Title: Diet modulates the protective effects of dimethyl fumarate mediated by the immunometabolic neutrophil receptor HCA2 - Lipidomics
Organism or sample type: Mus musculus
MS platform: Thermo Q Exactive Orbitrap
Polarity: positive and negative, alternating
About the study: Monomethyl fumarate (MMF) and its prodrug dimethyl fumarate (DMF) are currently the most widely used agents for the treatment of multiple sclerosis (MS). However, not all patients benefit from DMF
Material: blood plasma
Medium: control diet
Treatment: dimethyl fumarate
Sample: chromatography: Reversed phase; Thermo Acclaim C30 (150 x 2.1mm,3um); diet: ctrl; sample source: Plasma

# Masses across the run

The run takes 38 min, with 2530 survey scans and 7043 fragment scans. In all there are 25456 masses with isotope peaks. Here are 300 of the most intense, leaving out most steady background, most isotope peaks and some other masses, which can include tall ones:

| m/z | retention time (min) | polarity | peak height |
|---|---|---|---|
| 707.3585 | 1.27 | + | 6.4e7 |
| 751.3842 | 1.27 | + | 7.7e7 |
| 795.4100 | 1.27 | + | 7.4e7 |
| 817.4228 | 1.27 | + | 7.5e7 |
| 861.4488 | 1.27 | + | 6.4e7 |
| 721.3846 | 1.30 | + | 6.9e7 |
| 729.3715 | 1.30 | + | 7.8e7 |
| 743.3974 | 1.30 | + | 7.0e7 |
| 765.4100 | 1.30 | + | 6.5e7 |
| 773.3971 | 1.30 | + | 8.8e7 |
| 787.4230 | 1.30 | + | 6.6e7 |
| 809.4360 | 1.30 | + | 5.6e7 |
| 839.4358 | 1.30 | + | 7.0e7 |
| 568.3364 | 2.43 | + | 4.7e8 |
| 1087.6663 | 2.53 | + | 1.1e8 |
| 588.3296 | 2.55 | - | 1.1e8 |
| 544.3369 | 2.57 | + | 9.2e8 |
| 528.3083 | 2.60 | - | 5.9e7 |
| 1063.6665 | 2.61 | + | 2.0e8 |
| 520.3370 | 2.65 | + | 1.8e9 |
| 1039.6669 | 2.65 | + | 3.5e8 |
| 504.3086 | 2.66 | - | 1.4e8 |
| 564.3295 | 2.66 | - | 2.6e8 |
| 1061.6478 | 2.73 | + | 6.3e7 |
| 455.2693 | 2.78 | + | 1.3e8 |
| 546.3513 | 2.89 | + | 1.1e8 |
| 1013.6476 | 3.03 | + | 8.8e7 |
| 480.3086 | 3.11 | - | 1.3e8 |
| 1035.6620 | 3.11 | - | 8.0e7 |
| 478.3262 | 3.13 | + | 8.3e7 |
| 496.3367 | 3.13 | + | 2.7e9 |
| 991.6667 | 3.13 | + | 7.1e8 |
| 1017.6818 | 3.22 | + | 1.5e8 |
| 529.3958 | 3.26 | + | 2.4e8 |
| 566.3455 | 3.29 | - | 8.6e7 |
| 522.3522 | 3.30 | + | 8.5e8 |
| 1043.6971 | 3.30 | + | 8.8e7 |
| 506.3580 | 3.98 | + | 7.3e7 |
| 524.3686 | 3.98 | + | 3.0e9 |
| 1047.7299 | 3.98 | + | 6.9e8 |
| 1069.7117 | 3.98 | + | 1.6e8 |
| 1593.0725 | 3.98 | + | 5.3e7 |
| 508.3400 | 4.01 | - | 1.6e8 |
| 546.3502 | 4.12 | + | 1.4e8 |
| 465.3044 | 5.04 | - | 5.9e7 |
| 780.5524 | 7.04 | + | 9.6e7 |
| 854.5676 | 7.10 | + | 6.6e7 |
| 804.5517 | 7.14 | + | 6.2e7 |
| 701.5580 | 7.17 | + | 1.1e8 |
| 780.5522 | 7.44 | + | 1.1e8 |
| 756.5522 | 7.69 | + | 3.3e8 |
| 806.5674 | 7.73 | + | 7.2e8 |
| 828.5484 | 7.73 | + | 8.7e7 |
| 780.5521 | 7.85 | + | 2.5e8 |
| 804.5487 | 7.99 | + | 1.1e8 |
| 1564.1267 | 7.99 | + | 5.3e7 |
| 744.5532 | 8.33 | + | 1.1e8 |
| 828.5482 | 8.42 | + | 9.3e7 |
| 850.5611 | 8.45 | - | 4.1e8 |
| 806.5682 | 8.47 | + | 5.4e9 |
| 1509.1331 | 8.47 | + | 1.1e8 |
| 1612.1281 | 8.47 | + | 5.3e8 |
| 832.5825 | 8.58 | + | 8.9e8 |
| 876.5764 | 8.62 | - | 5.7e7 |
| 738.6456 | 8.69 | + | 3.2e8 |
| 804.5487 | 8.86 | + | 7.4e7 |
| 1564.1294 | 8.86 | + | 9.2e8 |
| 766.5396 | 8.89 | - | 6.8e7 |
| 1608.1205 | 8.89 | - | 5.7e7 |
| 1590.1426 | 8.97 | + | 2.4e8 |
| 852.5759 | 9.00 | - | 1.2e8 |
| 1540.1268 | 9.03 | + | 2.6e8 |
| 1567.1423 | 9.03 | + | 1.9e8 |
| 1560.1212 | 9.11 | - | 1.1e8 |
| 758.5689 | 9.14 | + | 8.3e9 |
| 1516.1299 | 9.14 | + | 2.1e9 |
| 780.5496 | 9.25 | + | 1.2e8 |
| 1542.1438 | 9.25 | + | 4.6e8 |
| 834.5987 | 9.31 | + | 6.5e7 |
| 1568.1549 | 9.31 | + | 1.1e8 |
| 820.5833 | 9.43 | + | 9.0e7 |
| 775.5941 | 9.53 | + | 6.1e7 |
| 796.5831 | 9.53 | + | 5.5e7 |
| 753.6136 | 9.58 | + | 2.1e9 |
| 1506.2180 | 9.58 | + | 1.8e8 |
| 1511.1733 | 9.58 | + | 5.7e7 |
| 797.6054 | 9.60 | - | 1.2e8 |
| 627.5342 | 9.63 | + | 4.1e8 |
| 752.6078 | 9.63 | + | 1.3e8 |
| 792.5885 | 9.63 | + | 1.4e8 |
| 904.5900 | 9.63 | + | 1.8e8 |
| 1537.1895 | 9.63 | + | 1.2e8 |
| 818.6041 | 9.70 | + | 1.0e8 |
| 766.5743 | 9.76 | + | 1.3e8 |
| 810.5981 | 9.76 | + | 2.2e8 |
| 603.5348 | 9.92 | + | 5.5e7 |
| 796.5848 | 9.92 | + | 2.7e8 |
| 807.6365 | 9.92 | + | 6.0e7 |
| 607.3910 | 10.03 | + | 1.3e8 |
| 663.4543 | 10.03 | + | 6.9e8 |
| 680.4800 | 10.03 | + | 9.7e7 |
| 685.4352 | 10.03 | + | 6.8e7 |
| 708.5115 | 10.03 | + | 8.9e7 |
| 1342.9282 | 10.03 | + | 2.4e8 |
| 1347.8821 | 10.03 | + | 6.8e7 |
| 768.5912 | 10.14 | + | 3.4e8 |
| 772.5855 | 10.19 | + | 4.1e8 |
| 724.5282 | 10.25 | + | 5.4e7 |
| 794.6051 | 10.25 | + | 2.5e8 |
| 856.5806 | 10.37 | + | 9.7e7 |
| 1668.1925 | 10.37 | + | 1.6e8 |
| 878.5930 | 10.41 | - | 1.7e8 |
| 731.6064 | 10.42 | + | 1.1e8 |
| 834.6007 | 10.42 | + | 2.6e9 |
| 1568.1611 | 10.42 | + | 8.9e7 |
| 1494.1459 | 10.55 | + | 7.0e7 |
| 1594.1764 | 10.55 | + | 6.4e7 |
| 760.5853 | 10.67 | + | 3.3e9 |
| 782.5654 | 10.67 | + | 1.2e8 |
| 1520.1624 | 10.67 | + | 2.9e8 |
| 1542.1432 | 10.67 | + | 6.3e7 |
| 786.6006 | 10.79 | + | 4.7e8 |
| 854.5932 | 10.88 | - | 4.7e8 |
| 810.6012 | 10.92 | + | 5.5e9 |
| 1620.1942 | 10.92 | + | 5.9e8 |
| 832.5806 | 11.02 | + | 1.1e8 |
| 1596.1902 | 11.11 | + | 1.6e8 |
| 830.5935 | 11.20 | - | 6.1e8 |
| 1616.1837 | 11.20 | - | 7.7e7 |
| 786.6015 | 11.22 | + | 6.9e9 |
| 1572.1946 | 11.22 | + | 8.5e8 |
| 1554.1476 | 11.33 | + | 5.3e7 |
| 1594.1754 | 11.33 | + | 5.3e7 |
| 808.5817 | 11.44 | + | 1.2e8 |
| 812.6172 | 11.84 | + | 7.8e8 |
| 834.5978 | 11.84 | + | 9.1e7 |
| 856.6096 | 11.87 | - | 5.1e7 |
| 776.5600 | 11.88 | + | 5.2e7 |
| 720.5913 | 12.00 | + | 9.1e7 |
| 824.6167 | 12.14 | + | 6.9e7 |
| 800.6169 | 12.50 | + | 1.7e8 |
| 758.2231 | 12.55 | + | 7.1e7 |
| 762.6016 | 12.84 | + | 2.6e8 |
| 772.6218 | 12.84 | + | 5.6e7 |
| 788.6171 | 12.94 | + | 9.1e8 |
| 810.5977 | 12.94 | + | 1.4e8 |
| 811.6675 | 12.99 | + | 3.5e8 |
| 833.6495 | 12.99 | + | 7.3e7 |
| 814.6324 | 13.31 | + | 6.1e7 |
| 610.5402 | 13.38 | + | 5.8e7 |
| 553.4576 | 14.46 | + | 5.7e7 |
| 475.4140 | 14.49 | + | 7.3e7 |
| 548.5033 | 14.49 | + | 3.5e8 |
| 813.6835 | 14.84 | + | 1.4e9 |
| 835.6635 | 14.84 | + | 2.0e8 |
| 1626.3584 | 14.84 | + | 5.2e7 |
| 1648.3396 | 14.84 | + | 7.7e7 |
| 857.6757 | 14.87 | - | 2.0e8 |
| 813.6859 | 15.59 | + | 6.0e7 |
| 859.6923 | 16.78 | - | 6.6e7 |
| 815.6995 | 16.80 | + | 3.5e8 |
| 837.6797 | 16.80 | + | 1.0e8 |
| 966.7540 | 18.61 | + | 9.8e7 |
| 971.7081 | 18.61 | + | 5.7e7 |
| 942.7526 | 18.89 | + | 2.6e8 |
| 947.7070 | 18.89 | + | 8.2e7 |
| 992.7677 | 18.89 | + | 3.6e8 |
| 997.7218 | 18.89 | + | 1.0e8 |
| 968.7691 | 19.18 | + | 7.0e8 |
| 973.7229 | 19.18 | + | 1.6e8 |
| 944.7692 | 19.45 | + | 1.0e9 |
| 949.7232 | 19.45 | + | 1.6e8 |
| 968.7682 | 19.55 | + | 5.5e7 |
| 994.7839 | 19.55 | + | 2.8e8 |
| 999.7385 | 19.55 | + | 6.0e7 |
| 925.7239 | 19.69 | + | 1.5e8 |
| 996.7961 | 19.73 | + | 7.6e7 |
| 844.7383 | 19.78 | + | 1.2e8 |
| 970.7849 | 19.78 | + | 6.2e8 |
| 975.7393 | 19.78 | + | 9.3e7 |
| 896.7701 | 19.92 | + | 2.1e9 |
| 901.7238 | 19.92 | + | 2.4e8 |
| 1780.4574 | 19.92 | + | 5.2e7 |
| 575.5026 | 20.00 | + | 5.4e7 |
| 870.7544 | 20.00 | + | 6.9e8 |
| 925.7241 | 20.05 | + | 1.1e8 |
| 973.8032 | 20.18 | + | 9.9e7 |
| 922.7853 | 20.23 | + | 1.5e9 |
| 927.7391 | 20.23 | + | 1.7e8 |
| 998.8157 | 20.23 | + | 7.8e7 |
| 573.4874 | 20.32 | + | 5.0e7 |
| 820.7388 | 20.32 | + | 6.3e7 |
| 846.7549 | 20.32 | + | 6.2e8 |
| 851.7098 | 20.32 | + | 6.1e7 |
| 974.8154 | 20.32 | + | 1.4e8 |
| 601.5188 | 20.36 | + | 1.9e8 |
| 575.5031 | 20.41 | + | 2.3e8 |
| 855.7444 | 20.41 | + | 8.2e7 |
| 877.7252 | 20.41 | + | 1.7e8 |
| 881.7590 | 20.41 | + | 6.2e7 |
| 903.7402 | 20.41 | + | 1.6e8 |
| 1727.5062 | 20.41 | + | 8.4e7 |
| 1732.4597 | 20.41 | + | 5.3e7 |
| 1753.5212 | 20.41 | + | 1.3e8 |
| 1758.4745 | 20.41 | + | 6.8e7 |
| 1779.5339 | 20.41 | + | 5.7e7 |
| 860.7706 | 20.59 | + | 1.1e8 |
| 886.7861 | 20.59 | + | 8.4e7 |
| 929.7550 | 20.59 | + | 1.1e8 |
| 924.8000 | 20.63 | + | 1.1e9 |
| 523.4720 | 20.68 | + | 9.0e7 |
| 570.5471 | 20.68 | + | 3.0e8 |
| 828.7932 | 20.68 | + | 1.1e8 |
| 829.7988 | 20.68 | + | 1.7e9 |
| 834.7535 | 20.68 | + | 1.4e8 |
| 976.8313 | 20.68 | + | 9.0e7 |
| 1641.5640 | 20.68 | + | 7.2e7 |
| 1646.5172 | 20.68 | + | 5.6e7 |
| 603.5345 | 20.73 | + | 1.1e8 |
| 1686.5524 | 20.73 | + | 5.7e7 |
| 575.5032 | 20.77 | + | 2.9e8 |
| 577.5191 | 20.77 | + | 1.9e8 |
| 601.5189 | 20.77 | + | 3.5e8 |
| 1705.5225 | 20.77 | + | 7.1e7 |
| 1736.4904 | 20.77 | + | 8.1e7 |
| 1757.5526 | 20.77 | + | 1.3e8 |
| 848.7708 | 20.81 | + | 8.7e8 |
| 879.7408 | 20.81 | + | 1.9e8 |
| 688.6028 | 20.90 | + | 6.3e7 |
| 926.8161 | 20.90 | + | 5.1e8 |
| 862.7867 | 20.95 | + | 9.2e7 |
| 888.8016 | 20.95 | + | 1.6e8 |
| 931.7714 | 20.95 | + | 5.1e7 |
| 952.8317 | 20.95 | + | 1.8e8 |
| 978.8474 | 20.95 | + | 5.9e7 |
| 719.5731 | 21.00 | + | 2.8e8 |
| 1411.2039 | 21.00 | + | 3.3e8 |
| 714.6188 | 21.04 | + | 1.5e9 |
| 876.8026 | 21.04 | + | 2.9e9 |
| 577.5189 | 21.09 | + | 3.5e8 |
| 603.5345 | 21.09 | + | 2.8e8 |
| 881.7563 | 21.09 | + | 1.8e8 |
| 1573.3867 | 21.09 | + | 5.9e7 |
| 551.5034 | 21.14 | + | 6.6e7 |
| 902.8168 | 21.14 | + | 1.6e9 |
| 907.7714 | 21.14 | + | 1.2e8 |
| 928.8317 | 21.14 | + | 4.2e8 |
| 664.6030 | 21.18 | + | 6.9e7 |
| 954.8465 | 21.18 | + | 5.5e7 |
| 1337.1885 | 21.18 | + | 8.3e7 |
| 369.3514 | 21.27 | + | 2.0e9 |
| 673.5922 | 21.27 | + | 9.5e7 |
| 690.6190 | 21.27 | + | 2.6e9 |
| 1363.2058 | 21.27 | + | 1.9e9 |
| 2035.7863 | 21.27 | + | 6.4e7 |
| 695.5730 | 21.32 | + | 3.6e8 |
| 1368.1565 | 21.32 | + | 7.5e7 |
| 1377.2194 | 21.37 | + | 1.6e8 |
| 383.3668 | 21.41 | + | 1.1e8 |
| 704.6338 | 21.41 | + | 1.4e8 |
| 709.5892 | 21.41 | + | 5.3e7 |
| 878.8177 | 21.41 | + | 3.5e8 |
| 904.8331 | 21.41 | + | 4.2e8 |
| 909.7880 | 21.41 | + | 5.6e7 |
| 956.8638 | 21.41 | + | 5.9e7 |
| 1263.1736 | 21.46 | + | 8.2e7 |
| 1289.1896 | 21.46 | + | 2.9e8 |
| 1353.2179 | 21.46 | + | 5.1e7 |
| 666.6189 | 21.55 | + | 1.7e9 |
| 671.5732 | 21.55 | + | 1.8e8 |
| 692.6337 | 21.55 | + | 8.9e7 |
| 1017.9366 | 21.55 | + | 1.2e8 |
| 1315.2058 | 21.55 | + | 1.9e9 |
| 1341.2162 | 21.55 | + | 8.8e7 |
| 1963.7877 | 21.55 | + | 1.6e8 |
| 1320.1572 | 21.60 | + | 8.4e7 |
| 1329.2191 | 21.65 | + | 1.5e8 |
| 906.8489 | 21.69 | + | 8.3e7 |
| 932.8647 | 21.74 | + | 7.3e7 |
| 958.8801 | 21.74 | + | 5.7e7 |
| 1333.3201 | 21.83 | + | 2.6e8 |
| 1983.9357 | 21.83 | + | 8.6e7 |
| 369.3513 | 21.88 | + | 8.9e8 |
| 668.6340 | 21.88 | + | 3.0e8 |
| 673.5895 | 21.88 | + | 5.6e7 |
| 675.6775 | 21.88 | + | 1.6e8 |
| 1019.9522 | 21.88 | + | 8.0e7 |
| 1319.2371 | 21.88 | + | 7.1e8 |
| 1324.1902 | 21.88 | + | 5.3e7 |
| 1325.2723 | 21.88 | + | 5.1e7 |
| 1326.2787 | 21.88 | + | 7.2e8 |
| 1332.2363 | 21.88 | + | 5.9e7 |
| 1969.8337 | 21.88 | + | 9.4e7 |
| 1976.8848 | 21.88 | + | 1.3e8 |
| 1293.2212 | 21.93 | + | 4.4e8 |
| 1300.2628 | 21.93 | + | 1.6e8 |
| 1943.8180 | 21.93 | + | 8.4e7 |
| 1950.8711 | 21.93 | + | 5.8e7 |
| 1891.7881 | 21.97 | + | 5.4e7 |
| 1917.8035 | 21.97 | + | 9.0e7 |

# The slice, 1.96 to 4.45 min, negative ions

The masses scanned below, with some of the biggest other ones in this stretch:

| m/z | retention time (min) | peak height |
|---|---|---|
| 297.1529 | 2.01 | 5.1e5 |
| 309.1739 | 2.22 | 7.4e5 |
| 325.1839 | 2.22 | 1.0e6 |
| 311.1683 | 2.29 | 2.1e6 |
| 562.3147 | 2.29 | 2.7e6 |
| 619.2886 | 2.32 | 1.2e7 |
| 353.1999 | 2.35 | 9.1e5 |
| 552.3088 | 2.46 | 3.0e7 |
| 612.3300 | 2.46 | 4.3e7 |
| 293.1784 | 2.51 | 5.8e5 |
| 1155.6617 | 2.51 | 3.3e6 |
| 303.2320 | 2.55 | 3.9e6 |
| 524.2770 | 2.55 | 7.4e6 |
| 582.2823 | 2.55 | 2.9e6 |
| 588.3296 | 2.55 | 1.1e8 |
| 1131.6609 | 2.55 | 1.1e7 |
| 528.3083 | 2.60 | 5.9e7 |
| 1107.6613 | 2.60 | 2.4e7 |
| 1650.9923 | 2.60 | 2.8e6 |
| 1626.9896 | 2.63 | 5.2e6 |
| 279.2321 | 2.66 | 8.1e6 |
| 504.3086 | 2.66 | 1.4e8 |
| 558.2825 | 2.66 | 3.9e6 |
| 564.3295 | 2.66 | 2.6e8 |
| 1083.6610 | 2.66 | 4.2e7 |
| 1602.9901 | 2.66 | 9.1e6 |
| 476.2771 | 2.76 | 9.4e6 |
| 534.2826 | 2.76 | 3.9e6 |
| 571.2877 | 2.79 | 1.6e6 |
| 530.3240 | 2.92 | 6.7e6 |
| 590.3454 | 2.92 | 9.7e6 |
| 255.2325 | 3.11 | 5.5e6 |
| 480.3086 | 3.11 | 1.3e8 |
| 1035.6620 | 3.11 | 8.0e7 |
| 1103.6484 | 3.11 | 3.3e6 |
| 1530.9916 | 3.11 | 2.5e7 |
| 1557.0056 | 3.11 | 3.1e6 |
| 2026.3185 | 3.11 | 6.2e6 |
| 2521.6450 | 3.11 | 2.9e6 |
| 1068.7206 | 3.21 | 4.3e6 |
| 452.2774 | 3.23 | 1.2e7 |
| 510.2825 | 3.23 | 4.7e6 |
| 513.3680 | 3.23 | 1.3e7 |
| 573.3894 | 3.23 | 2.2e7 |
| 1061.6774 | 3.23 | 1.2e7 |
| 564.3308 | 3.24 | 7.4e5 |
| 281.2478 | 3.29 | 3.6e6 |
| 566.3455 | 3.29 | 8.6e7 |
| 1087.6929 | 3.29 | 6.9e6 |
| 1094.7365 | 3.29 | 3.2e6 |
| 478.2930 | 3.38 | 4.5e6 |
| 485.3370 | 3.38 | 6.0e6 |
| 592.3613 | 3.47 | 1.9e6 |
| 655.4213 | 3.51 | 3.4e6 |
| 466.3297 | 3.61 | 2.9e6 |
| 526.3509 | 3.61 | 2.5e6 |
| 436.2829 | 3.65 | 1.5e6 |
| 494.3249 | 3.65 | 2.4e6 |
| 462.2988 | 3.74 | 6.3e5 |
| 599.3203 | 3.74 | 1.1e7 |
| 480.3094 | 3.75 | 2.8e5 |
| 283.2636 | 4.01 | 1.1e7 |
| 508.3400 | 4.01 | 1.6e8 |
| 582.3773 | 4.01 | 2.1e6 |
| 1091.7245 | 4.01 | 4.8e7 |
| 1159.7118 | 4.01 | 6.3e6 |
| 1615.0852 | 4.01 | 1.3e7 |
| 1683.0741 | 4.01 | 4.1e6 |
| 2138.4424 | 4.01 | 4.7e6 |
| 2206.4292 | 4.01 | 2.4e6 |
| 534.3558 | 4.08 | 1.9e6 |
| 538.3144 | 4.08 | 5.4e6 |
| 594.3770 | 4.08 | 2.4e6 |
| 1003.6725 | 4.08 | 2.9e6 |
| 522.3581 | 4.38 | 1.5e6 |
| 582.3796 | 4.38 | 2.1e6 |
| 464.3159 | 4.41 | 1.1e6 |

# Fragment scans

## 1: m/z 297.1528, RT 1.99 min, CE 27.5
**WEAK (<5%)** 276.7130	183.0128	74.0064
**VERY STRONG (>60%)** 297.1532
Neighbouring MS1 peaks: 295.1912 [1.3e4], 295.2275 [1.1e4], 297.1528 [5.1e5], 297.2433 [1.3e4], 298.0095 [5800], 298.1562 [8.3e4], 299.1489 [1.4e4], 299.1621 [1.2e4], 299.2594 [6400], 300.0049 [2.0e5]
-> Best ion formula, uncertain: C16H25O3S-.
Fragment ions: 183.0128: C8H7O3S-; 297.1532: C16H25O3S- (precursor)
Ranked candidates for C16H26O3S [M-H]-: 4-decan-3-ylbenzenesulfonic acid, CCCCCCCC(CC)c1ccc(S(=O)(=O)O)cc1 (13%); something else (87%)

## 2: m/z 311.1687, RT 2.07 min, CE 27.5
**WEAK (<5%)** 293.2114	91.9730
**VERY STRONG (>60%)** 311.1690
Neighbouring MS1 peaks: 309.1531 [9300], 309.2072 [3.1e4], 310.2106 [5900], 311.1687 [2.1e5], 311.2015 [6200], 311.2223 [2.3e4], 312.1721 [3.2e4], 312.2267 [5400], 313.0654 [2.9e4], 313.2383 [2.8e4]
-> The ion is C17H27O3S-. A better scan would help confirm this.

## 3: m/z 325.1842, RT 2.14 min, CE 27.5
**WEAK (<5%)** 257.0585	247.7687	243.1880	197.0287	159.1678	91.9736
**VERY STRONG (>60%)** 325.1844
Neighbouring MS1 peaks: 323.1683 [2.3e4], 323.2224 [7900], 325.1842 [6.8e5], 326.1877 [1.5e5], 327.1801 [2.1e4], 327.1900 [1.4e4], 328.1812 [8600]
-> Ion C18H29O3S-, likely [M-H]- of C18H30O3S; structure open.

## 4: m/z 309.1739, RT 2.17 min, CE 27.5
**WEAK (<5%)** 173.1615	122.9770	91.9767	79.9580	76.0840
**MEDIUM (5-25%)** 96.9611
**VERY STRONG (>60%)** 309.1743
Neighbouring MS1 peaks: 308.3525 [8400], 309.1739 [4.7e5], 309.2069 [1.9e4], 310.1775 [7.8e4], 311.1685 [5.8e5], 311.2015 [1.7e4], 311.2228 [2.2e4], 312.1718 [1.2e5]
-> [M-H]- of C14H30O5S; probably C12-ae1s (tentative), CCCCCCCCCCCCOCCOS(=O)(=O)O or a near isomer.
Fragment ions: 96.9611: HO4S-; 122.9770: C2H3O4S-; 309.1743: C14H29O5S- (precursor)

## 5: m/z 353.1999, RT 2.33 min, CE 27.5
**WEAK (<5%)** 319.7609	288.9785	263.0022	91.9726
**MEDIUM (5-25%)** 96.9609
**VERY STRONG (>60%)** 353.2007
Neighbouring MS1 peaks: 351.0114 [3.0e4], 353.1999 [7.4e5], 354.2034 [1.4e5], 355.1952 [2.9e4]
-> Best ion formula, uncertain: C16H33O6S-.
Fragment ions: 96.9609: HO4S-; 353.2007: C16H33O6S- (precursor)

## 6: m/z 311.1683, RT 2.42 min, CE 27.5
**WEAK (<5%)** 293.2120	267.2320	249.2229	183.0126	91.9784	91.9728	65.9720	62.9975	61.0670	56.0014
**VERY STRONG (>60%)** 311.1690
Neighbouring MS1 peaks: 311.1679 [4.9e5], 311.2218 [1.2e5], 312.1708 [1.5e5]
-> Ion C17H27O3S-, likely [M-H]- of C17H28O3S; structure open.

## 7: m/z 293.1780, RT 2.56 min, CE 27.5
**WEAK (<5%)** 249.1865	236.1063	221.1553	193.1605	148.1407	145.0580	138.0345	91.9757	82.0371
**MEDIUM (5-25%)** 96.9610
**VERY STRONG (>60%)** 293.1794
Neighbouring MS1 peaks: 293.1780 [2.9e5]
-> Ion C14H29O4S-, likely [M-H]- of C14H30O4S; structure open.
Fragment ions: 96.9610: HO4S-; 193.1605: C13H21O-; 221.1553: C14H21O2-; 293.1794: C14H29O4S- (precursor)
Ranked candidates for C14H30O4S [M-H]-: Myristyl sulfate, CCCCCCCCCCCCCCOS(=O)(=O)O (13%); sodium-tetradecyl-sulfate, CCCCC(CC)CCC(CC(C)C)OS(=O)(=O)O (13%); something else (74%)

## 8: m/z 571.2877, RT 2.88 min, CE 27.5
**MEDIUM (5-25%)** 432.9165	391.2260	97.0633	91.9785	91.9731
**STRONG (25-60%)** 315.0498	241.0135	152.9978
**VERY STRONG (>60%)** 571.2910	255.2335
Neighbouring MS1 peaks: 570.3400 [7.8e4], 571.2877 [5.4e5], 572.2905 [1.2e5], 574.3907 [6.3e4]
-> lysophosphatidylinositol; LPI 16:0; C25H49O12P; [M-H]-.
Fragment ions: 255.2335: C16H31O2-; 315.0498: C9H16O10P-; 391.2260: C19H36O6P-; 571.2910: C25H48O12P- (precursor)

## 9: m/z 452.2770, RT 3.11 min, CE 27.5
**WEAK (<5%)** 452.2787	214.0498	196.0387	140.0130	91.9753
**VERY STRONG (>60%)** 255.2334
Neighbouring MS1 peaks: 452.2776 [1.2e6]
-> Level 3: LPE 16:0 | C21H44NO7P | [M-H]-. The spectrum gives chain length, not branching or attachment site.
Fragment ions: 255.2334: C16H31O2-; 452.2787: C21H43NO7P- (precursor)

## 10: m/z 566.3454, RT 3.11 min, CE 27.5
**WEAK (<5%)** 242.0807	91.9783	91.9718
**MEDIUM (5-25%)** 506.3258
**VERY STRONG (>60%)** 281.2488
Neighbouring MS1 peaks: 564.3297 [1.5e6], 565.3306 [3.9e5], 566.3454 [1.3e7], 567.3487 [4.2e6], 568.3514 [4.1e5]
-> lysophosphatidylcholine; LPC 18:1; C26H52NO7P; [M+HCOO]-.
Fragment ions: 281.2488: C18H33O2-; 506.3258: C25H49NO7P- (C2H4O2 lost)

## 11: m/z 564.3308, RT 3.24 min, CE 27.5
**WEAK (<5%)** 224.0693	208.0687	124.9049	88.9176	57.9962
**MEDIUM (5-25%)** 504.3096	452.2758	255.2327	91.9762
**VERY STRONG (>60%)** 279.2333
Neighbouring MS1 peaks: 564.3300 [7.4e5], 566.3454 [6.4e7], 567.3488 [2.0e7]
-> Fragments are those of a lysophosphatidylcholine. Mass fits LPC 18:2, C26H50NO7P, as [M+HCOO]-.
Fragment ions: 224.0693: C7H15NO5P-; 255.2327: C16H31O2-; 279.2333: C18H31O2-; 504.3096: C25H47NO7P- (C2H4O2 lost)

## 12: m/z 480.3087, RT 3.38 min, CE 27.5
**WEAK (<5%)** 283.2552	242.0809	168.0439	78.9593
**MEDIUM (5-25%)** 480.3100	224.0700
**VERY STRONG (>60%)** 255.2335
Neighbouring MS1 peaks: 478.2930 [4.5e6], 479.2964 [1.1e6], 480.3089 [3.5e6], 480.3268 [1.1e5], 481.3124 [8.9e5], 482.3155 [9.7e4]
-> The ion is C23H47NO7P-.
Fragment ions: 224.0700: C7H15NO5P-; 255.2335: C16H31O2-; 480.3100: C23H47NO7P- (precursor)

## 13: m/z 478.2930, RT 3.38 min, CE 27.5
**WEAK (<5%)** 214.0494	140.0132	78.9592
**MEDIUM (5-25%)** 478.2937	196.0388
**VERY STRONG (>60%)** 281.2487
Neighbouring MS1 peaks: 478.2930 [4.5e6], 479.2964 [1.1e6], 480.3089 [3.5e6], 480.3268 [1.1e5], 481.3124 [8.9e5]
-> Level 3: LPE 18:1 | C23H46NO7P | [M-H]-.
Fragment ions: 196.0388: C5H11NO5P-; 281.2487: C18H33O2-; 478.2937: C23H45NO7P- (precursor)

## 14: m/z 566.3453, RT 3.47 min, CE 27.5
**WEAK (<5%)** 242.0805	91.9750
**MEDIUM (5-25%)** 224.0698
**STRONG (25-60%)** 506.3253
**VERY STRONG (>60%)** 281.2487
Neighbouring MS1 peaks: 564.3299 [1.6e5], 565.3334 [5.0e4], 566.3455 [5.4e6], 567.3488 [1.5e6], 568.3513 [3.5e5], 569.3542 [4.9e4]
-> Level 3: LPC 18:1 | C26H52NO7P | [M+HCOO]-.
Fragment ions: 224.0698: C7H15NO5P-; 281.2487: C18H33O2-; 506.3253: C25H49NO7P- (C2H4O2 lost)

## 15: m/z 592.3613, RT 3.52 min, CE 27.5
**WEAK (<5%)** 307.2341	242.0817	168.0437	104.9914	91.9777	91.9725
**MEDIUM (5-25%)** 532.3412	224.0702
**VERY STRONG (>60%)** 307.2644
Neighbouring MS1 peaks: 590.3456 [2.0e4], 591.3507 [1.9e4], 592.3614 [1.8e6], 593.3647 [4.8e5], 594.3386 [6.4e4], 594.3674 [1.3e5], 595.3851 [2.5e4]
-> [M+HCOO]- of LPC 20:2, C28H54NO7P (rule-based lipid annotation). The chain is known only by its carbons and double bonds.
Fragment ions: 224.0702: C7H15NO5P-; 307.2644: C20H35O2-; 532.3412: C27H51NO7P- (C2H4O2 lost)

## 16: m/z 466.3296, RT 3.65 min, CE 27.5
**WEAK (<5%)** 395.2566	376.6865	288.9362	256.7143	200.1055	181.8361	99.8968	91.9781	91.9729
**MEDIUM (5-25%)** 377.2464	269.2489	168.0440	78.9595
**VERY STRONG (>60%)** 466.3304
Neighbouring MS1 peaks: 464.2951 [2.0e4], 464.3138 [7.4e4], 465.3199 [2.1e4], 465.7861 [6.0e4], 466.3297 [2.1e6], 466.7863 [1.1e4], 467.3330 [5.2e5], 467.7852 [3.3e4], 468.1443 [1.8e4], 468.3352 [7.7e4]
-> The ion is C23H49NO6P-.
Fragment ions: 78.9595: O3P-; 168.0440: C4H11NO4P-; 200.1055: C6H19NO4P-; 269.2489: C17H33O2-; 377.2464: C19H38O5P- (C4H11NO lost); 395.2566: C19H40O6P- (C4H9N lost); 466.3304: C23H49NO6P- (precursor)

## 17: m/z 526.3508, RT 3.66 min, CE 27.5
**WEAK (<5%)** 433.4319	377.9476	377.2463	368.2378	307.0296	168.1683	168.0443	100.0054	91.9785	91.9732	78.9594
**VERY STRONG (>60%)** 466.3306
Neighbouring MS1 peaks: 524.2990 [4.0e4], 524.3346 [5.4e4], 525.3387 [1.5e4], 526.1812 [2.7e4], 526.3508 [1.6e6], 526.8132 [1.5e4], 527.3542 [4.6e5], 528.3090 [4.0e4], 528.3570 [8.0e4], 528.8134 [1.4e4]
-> Ion C25H53NO8P-, likely [M+HCOO]- of C24H52NO6P; structure open. Likely class: Glycerophospholipids.
Fragment ions: 377.2463: C19H38O5P-; 466.3306: C23H49NO6P- (C2H4O2 lost)

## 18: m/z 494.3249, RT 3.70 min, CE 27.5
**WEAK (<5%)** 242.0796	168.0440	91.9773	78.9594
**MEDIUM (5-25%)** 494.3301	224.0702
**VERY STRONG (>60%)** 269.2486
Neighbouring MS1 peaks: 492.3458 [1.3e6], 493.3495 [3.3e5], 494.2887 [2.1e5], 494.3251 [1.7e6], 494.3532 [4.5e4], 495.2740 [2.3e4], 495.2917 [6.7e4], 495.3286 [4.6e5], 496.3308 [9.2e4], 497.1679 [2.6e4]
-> Ion C24H49NO7P-, likely [M-H]- of C24H50NO7P; structure open.
Fragment ions: 224.0702: C7H15NO5P-; 269.2486: C17H33O2-; 494.3301: C24H49NO7P- (precursor)

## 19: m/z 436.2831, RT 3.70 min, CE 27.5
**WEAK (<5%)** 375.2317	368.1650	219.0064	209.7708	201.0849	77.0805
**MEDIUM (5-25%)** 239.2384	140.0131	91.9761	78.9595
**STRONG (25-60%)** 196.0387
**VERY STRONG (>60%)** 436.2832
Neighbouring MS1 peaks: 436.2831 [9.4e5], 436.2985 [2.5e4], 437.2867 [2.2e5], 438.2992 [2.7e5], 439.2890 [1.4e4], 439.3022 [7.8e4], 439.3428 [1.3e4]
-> The ion is C21H43NO6P-. Likely class: Glycerophospholipids.
Fragment ions: 78.9595: O3P-; 140.0131: C2H7NO4P-; 196.0387: C5H11NO5P-; 239.2384: C16H31O-; 375.2317: C19H36O5P- (C2H7NO lost); 436.2832: C21H43NO6P- (precursor)

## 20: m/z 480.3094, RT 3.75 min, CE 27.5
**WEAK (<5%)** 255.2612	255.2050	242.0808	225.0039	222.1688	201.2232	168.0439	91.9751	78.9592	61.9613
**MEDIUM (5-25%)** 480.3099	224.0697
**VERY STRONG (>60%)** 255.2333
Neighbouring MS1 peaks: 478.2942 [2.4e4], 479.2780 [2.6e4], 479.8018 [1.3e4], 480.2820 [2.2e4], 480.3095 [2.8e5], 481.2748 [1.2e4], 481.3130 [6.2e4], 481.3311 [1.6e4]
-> The ion is C23H47NO7P-.
Fragment ions: 224.0697: C7H15NO5P-; 255.2333: C16H31O2-; 480.3099: C23H47NO7P- (precursor)

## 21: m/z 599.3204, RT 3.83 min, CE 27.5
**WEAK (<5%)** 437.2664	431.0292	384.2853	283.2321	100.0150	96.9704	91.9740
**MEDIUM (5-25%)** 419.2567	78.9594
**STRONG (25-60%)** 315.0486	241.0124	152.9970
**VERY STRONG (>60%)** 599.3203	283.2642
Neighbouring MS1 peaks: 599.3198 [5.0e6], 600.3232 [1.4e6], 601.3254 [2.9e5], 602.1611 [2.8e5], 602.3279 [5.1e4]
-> Fragments are those of a lysophosphatidylinositol. Mass fits LPI 18:0, C27H53O12P, as [M-H]-.
Fragment ions: 78.9594: O3P-; 152.9970: C3H6O5P-; 241.0124: C6H10O8P-; 283.2642: C18H35O2-; 419.2567: C21H40O6P-; 599.3203: C27H52O12P- (precursor)

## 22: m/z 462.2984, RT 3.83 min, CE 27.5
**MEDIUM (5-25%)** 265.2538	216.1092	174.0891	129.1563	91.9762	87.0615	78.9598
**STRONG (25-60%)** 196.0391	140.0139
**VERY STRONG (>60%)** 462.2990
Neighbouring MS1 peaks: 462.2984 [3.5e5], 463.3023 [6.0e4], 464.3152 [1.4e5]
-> The ion is C23H45NO6P-.
Fragment ions: 78.9598: O3P-; 196.0391: C5H11NO5P-; 265.2538: C18H33O-; 462.2990: C23H45NO6P- (precursor)

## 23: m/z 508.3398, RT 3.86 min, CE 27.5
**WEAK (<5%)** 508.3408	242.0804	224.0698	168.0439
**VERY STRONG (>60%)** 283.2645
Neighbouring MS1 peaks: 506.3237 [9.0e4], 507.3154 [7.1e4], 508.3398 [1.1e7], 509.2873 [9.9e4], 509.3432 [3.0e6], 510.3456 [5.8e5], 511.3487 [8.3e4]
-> Ion C25H51NO7P-, likely [M-H]- of C25H52NO7P; structure open.
Fragment ions: 283.2645: C18H35O2-; 508.3408: C25H51NO7P- (precursor)
Ranked candidates for C25H52NO7P [M-H]-: CCCCCCCCCCCCCCCCCC(=O)OCC(O)COP(=O)(O)OCCN(C)C (47%); something else (53%)

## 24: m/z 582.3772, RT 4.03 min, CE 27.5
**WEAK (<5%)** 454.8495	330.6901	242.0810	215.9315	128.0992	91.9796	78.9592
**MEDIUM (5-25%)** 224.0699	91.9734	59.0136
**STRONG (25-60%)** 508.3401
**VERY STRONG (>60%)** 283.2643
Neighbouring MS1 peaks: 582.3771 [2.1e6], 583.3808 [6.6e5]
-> Level 3: C26H54NO7P | [M+CH3COO]- | LPC 18:0 or isomer.
Fragment ions: 78.9592: O3P-; 224.0699: C7H15NO5P-; 242.0810: C7H17NO6P-; 283.2643: C18H35O2-; 508.3401: C25H51NO7P- (C3H6O2 lost)

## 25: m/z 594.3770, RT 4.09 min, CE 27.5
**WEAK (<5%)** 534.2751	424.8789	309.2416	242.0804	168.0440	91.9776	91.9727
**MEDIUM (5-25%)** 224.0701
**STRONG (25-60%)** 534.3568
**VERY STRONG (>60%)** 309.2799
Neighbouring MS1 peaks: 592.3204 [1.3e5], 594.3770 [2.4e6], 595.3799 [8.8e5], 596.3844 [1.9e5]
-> lysophosphatidylcholine; LPC 20:1; C28H56NO7P; [M+HCOO]-.
Fragment ions: 224.0701: C7H15NO5P-; 309.2799: C20H37O2-; 534.3568: C27H53NO7P- (C2H4O2 lost)

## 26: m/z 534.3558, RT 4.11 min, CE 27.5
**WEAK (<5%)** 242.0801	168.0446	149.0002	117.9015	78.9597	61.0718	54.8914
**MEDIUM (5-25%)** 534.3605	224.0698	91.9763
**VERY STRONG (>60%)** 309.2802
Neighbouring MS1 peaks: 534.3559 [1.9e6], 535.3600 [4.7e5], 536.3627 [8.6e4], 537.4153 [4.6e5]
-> Appears at about the same time as scan 25, whose fragments include this mass, so it may be a piece formed before the scan. Without that clue: The ion is C27H53NO7P-.
Fragment ions: 224.0698: C7H15NO5P-; 309.2802: C20H37O2-; 534.3605: C27H53NO7P- (precursor)

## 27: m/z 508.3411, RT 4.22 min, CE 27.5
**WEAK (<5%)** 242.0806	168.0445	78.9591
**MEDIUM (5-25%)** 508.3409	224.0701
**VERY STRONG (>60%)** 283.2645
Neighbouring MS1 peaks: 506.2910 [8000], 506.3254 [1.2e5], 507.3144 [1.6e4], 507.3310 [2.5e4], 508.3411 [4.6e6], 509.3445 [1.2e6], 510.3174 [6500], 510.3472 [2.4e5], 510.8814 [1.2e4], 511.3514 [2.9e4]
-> The ion is C25H51NO7P-.
Fragment ions: 224.0701: C7H15NO5P-; 283.2645: C18H35O2-; 508.3409: C25H51NO7P- (precursor)

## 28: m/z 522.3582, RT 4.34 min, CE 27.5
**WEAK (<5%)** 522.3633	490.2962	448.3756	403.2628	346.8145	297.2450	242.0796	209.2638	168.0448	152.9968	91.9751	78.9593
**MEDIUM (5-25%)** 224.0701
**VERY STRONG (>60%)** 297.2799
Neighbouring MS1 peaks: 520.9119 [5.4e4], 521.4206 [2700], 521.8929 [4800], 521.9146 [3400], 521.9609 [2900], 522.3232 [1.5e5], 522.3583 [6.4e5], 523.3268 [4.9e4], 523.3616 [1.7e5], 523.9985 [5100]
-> Ion C26H53NO7P-, likely [M-H]- of C26H54NO7P; structure open. Likely class: Glycerophospholipids.
Fragment ions: 224.0701: C7H15NO5P-; 297.2799: C19H37O2-; 522.3633: C26H53NO7P- (precursor)

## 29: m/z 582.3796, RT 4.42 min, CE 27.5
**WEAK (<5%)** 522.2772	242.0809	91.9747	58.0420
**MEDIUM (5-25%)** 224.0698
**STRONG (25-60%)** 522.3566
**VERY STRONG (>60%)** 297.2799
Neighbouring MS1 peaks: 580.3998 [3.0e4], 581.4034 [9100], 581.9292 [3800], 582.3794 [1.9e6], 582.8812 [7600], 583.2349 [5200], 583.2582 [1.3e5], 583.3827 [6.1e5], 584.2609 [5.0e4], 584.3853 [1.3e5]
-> Level 3: LPC 19:0 | C27H56NO7P | [M+HCOO]-.
Fragment ions: 224.0698: C7H15NO5P-; 297.2799: C19H37O2-; 522.3566: C26H53NO7P- (C2H4O2 lost)

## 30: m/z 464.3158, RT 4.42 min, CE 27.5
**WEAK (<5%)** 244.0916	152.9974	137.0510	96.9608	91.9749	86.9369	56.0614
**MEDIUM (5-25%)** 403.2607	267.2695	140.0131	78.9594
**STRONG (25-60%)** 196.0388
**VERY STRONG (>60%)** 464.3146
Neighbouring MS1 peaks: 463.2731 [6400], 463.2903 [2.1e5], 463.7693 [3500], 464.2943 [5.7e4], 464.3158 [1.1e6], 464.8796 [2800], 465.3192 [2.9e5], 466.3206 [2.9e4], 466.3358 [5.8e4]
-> The ion is C23H47NO6P-.
Fragment ions: 78.9594: O3P-; 140.0131: C2H7NO4P-; 152.9974: C3H6O5P-; 196.0388: C5H11NO5P-; 267.2695: C18H35O-; 403.2607: C21H40O5P- (C2H7NO lost); 464.3146: C23H47NO6P- (precursor)

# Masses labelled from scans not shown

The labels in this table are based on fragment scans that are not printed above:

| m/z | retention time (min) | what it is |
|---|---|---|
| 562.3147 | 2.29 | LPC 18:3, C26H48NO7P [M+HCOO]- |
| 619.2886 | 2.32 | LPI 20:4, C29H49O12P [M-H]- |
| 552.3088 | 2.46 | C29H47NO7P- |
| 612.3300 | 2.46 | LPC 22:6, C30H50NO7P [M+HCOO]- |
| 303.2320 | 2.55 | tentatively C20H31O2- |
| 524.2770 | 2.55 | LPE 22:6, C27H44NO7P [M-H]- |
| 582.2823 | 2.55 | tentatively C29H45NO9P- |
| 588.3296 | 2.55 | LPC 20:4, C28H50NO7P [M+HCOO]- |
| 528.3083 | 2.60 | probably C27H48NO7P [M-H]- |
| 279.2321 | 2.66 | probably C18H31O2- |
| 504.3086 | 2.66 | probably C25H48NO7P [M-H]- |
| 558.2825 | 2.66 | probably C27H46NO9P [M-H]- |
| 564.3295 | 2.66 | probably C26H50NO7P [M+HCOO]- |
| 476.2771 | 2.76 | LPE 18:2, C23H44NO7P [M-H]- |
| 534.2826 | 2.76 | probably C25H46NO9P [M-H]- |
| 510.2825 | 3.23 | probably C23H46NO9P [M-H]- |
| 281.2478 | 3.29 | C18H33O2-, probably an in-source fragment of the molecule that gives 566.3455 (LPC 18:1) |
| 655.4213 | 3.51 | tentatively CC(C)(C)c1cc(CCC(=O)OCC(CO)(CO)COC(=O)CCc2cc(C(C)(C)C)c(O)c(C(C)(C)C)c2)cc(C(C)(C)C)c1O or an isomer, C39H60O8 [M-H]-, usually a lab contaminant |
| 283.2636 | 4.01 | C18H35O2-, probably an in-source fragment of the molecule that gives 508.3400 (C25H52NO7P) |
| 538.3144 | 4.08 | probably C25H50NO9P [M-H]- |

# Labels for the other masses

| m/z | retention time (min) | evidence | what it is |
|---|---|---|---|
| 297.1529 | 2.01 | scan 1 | tentatively C16H25O3S- |
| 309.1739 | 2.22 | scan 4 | likely C12-ae1s (tentative) or an isomer, C14H30O5S [M-H]-, usually a lab contaminant |
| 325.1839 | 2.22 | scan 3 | probably C18H30O3S [M-H]- |
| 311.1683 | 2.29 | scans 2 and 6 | probably C17H28O3S [M-H]- |
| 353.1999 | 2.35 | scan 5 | tentatively C16H33O6S- |
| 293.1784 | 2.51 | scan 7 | probably C14H30O4S [M-H]- |
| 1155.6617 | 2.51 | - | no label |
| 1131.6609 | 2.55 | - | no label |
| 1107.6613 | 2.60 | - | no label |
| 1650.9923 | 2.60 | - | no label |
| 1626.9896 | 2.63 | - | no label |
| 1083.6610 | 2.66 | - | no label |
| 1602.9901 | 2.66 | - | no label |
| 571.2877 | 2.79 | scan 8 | LPI 16:0, C25H49O12P [M-H]- |
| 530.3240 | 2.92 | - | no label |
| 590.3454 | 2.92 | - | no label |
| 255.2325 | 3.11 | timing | probably an in-source fragment of the molecule that gives 480.3086 (C23H47NO7P-) |
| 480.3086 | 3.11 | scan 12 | C23H47NO7P- |
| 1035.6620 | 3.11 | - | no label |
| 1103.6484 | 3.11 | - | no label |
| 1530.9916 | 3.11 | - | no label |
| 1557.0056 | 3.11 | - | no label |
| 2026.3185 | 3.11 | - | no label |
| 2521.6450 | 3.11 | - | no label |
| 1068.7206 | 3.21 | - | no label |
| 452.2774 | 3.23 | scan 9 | LPE 16:0, C21H44NO7P [M-H]- |
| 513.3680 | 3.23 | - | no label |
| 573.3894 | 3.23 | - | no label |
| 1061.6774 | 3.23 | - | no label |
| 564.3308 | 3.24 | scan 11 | LPC 18:2, C26H50NO7P [M+HCOO]- |
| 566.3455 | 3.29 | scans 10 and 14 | LPC 18:1, C26H52NO7P [M+HCOO]- |
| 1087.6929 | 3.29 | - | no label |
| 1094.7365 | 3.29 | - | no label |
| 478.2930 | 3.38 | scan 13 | LPE 18:1, C23H46NO7P [M-H]- |
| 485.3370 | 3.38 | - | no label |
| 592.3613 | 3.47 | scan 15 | LPC 20:2, C28H54NO7P [M+HCOO]- |
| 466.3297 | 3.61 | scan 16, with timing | C23H49NO6P-, probably an in-source fragment of the molecule that gives 526.3509 (C24H52NO6P) |
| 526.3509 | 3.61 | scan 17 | probably C24H52NO6P [M+HCOO]- |
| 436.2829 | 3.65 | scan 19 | C21H43NO6P- |
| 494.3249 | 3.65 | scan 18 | probably C24H50NO7P [M-H]- |
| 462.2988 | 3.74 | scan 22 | C23H45NO6P- |
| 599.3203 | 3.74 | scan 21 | LPI 18:0, C27H53O12P [M-H]- |
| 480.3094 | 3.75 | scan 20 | C23H47NO7P- |
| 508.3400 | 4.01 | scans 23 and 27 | probably C25H52NO7P [M-H]- |
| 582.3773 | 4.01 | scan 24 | tentatively LPC 18:0 or an isomer, C26H54NO7P [M+CH3COO]- |
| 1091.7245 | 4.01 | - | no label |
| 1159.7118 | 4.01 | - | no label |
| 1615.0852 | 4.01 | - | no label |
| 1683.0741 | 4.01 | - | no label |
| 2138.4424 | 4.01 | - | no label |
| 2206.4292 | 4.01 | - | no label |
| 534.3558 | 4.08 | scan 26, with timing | C27H53NO7P-, probably an in-source fragment of the molecule that gives 594.3770 (LPC 20:1) |
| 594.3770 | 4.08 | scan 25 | LPC 20:1, C28H56NO7P [M+HCOO]- |
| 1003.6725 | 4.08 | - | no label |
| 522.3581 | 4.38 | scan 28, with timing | C26H53NO7P-, probably an in-source fragment of the molecule that gives 582.3796 (LPC 19:0) |
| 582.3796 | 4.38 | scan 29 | LPC 19:0, C27H56NO7P [M+HCOO]- |
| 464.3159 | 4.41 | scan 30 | C23H47NO6P- |

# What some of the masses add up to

- At 3.29 min, 2 masses probably come from one molecule, LPC 18:1 (C26H52NO7P): 566.3455 [M+HCOO]- and 281.2478 fragment.
- At 3.61 min, 2 masses probably come from one molecule, C24H52NO6P: 526.3509 [M+HCOO]- and 466.3297 fragment.
- At 4.01 min, 2 masses probably come from one molecule, C25H52NO7P: 508.3400 [M-H]- and 283.2636 fragment.
- At 4.08 min, 2 masses probably come from one molecule, LPC 20:1 (C28H56NO7P): 594.3770 [M+HCOO]- and 534.3558 fragment.
- At 4.38 min, 2 masses probably come from one molecule, LPC 19:0 (C27H56NO7P): 582.3796 [M+HCOO]- and 522.3581 fragment.